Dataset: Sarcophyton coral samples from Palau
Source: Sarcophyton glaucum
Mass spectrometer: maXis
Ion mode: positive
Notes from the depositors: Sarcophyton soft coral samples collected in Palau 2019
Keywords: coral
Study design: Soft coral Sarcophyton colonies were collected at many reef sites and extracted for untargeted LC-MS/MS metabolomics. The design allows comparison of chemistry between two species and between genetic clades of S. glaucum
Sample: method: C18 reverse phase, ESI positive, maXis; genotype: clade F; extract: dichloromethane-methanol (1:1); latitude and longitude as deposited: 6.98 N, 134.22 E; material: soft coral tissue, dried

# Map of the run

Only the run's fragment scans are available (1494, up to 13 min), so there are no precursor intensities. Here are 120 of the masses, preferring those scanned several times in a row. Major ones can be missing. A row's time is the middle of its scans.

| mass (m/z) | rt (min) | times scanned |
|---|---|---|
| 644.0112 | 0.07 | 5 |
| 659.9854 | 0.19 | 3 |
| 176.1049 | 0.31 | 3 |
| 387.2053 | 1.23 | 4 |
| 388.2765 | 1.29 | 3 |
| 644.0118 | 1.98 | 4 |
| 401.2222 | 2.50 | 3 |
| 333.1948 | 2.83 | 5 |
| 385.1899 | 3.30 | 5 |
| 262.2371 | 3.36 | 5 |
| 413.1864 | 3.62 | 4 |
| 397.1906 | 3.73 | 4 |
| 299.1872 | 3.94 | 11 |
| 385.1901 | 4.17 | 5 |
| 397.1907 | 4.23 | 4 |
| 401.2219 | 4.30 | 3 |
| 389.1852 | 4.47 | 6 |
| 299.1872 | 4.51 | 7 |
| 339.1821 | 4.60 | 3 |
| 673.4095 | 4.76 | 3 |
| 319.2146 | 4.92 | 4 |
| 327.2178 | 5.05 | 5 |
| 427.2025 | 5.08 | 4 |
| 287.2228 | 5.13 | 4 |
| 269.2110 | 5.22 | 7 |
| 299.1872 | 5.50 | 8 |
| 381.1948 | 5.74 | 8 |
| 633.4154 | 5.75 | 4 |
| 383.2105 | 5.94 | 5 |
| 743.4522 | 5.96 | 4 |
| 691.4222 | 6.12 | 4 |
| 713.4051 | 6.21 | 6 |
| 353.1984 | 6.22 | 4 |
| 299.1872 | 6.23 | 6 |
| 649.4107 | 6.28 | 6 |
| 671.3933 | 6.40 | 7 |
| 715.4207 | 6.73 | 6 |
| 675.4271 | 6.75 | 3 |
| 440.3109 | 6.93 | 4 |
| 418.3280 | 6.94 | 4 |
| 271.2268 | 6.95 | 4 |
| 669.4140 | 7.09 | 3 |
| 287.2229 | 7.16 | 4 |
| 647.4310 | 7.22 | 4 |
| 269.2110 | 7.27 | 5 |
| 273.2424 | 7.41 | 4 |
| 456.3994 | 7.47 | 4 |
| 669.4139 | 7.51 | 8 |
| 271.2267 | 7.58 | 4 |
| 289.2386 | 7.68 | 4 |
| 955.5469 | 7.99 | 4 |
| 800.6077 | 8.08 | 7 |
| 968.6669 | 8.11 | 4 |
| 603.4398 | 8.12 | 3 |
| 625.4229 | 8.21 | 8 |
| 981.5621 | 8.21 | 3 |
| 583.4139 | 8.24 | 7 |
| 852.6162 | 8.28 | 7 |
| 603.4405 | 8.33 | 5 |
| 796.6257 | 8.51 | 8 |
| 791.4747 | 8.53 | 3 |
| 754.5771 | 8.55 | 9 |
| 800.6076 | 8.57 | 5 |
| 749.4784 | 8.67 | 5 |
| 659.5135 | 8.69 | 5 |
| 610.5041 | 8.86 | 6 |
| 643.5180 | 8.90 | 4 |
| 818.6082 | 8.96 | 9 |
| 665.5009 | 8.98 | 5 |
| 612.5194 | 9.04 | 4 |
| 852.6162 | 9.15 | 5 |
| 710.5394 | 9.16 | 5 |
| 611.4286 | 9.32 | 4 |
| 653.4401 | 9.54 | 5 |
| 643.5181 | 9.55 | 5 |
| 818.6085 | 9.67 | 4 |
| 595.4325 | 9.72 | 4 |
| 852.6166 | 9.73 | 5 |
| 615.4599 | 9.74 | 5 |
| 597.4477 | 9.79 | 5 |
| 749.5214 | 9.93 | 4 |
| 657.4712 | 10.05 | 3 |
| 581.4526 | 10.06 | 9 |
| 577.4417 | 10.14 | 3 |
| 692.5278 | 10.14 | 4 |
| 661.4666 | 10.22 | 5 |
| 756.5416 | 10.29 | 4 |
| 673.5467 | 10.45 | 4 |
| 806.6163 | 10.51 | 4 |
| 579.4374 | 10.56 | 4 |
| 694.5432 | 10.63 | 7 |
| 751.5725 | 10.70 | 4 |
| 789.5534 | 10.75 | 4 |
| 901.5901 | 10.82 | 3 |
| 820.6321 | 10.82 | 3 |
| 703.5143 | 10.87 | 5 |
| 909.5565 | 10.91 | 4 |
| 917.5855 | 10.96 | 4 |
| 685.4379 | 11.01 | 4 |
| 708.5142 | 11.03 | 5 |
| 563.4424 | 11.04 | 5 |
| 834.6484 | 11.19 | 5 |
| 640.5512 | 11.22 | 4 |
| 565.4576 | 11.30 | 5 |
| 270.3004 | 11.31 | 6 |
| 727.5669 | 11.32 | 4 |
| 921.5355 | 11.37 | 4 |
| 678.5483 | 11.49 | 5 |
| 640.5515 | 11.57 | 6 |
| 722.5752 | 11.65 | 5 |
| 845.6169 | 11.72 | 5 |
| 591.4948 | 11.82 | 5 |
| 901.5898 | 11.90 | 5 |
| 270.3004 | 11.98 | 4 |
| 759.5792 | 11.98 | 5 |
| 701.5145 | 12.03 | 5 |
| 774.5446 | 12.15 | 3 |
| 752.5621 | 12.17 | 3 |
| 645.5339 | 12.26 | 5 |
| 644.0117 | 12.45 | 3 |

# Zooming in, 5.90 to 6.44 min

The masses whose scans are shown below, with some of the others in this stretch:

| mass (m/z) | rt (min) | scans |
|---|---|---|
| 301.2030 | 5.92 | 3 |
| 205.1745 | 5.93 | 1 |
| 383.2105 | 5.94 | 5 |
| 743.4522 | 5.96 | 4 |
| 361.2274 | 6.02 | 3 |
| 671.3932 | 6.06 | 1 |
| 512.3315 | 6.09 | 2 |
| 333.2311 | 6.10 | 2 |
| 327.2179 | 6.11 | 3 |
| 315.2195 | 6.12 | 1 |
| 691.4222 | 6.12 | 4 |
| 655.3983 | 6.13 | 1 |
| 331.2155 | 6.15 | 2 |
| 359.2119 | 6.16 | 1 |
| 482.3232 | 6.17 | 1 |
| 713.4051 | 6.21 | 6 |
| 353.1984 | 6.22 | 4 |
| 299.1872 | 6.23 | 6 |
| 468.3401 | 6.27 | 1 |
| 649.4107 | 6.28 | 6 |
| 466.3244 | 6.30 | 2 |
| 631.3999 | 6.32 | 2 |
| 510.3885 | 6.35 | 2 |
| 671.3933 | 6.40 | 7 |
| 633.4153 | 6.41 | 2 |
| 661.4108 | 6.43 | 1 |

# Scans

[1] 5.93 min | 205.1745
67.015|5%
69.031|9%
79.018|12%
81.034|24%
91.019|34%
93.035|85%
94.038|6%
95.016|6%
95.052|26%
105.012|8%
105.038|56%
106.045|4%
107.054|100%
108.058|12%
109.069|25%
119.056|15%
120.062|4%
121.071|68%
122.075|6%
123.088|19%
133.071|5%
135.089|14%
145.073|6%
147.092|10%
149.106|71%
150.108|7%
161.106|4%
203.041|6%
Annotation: No confident match or formula.

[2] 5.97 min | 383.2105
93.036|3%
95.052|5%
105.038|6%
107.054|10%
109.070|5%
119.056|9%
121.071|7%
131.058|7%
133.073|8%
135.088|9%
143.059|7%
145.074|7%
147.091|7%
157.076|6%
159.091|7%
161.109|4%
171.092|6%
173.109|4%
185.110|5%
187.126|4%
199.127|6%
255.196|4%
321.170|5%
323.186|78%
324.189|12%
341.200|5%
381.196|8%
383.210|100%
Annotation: Low-mass fragments fit 171.092 C11H11N2+, 159.091 C10H11N2+, 157.076 C10H9N2+, 147.091 C9H11N2+.

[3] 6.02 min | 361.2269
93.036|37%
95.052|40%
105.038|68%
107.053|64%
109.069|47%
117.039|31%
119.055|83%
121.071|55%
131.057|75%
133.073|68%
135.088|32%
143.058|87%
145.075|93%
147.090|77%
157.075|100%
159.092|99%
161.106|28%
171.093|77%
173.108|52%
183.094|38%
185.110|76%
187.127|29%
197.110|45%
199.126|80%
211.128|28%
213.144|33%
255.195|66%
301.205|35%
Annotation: Mass differences fit C2H4O2 to 301.205. Low-mass fragments fit 173.108 C11H13N2+, 159.092 C10H11N2+, 157.075 C10H9N2+. Possible markers: 159.092 (tryptophan immonium).

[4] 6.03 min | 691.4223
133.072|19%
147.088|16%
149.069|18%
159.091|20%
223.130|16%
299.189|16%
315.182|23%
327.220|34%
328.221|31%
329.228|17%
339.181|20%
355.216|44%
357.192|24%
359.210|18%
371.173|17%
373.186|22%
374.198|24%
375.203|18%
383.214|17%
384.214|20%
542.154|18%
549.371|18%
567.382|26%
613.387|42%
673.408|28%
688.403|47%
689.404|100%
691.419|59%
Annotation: Ion formula probably C42H59O8+. A better scan would help confirm this.

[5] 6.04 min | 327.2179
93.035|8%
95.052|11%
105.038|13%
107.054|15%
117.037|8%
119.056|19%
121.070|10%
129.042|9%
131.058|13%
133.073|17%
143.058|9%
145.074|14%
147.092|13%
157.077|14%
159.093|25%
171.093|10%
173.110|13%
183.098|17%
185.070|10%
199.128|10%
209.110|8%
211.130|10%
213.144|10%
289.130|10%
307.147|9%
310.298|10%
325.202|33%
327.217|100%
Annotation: Low-mass fragments fit 147.092 C9H11N2+.

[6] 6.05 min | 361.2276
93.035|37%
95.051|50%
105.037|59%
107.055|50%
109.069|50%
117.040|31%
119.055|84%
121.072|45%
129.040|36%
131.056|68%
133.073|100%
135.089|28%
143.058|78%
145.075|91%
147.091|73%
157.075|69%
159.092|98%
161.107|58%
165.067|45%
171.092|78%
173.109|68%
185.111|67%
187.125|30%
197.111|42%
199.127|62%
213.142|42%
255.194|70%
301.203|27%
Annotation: Low-mass fragments fit 171.092 C11H11N2+, 161.107 C10H13N2+, 159.092 C10H11N2+. Possible markers: 159.092 (tryptophan immonium).

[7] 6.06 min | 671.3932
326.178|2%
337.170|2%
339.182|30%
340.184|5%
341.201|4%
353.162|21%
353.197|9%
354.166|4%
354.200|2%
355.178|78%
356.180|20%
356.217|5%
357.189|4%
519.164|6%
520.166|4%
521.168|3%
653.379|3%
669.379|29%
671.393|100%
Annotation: Tentative formulas, best first: C34H59N2O9S+ 0.11.

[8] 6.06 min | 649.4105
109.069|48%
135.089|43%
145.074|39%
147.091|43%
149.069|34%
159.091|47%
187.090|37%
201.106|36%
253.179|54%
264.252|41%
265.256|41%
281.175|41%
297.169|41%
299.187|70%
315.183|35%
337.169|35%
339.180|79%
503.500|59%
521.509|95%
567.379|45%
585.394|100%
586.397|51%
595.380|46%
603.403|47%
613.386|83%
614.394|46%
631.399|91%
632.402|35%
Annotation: Ion formula probably C40H57O7+. A better scan would help confirm this.

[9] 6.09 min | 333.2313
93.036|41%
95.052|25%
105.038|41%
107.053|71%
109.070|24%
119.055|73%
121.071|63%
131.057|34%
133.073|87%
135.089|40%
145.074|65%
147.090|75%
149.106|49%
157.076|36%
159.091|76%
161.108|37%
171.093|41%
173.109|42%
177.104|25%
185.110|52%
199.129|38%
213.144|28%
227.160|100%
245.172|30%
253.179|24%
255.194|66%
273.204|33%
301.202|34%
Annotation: Low-mass fragments fit 159.091 C10H11N2+, 157.076 C10H9N2+. Possible markers: 159.091 (tryptophan immonium).

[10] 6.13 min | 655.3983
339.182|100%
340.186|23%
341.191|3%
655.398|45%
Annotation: The ion is C40H56NaO6+.

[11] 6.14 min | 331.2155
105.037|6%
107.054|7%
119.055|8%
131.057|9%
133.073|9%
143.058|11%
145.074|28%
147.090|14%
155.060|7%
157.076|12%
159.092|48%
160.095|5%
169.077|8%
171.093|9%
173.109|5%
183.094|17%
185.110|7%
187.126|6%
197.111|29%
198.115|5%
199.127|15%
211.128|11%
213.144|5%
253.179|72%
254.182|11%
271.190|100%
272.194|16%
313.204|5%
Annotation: Low-mass fragments fit 159.092 C10H11N2+, 157.076 C10H9N2+. Possible markers: 159.092 (tryptophan immonium).

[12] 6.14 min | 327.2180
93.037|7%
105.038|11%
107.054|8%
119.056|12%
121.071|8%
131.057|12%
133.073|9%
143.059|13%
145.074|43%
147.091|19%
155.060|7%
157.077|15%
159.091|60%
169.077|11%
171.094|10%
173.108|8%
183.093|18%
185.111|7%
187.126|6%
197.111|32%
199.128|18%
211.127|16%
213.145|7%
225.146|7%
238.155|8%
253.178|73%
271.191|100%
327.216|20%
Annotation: Low-mass fragments fit 169.077 C11H9N2+, 159.091 C10H11N2+. Possible markers: 159.091 (tryptophan immonium).

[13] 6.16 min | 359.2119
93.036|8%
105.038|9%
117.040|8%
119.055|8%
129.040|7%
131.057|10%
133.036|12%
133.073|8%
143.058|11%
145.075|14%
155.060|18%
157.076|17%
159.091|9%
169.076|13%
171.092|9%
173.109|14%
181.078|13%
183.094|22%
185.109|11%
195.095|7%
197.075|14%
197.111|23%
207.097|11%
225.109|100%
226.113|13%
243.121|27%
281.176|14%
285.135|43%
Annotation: Low-mass fragments fit 159.091 C10H11N2+, 157.076 C10H9N2+.

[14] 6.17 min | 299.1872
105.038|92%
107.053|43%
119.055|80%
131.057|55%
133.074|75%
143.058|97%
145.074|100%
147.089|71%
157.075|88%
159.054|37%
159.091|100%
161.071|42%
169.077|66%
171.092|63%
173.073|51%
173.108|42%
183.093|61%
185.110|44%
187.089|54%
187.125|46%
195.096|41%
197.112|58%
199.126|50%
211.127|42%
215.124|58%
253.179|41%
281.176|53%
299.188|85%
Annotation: Mass differences fit H2O to 281.176. Low-mass fragments fit 173.108 C11H13N2+, 171.092 C11H11N2+, 159.091 C10H11N2+. Possible markers: 159.091 (tryptophan immonium).

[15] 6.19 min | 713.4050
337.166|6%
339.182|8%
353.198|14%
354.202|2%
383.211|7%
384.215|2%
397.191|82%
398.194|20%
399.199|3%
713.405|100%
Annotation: Ion formula probably C42H58NaO8+. Another ion of the same compound would help confirm this.

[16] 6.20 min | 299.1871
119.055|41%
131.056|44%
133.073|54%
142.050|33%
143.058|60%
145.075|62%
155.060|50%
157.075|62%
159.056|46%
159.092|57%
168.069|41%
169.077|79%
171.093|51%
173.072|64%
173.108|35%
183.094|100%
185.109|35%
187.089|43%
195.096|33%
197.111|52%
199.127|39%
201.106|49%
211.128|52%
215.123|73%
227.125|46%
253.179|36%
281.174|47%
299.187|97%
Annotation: Low-mass fragments fit 173.108 C11H13N2+, 159.092 C10H11N2+. Possible markers: 159.092 (tryptophan immonium).

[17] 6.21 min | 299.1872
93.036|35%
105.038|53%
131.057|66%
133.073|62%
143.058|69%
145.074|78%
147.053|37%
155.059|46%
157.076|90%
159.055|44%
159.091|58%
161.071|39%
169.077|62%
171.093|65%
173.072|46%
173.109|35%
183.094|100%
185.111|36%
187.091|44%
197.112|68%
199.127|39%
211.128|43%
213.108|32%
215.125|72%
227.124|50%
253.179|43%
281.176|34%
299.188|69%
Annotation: Mass differences fit H2O to 281.176. Low-mass fragments fit 159.091 C10H11N2+, 157.076 C10H9N2+. Possible markers: 159.091 (tryptophan immonium).

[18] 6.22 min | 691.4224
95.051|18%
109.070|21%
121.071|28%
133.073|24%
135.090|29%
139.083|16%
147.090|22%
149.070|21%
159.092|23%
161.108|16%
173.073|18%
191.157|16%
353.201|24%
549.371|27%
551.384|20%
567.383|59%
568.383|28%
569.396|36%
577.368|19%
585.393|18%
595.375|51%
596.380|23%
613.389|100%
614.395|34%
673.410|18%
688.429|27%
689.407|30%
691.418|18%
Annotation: Ion formula probably C42H59O8+. A better scan would help confirm this. Some main peaks are unassigned, so the spectrum may be mixed.

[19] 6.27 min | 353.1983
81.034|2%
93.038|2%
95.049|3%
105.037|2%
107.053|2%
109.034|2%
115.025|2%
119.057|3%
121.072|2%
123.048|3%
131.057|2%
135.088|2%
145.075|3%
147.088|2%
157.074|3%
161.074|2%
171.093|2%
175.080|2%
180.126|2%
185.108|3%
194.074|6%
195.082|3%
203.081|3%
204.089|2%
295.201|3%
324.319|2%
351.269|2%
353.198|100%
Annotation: Low-mass fragments fit 81.034 C5H5O+.

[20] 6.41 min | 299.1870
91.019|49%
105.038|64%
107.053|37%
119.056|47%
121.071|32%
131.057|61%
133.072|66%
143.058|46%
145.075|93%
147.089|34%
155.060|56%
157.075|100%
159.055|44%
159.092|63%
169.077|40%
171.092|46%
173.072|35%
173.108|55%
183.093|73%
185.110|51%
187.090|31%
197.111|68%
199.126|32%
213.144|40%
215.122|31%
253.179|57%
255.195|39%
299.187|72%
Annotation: Low-mass fragments fit 171.092 C11H11N2+, 159.092 C10H11N2+, 157.075 C10H9N2+. Possible markers: 159.092 (tryptophan immonium).

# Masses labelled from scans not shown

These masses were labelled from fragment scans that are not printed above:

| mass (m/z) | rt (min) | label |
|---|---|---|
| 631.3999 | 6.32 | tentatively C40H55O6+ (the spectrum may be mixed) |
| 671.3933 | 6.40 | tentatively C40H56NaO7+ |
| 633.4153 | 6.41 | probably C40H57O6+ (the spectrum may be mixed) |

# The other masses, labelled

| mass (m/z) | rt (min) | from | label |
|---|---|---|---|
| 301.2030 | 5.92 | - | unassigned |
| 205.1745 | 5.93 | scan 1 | unassigned |
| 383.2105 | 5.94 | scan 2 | unassigned |
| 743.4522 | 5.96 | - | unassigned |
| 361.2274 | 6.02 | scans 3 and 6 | unassigned |
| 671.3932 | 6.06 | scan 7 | unassigned |
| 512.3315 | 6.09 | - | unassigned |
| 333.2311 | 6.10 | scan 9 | unassigned |
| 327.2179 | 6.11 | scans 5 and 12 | unassigned |
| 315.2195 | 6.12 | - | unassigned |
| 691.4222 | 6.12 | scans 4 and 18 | tentatively C42H59O8+ |
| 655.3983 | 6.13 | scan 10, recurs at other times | probably C40H56NaO6+ (perhaps background, or a peak's tail) |
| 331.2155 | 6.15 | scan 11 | unassigned |
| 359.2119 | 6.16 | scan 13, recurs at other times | unassigned (perhaps background, or a peak's tail) |
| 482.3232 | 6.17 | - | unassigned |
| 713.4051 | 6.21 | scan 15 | tentatively C42H58NaO8+ |
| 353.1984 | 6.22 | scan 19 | unassigned |
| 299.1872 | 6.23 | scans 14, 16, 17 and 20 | unassigned |
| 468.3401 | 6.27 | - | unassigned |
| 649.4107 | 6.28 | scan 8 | tentatively C40H57O7+ |
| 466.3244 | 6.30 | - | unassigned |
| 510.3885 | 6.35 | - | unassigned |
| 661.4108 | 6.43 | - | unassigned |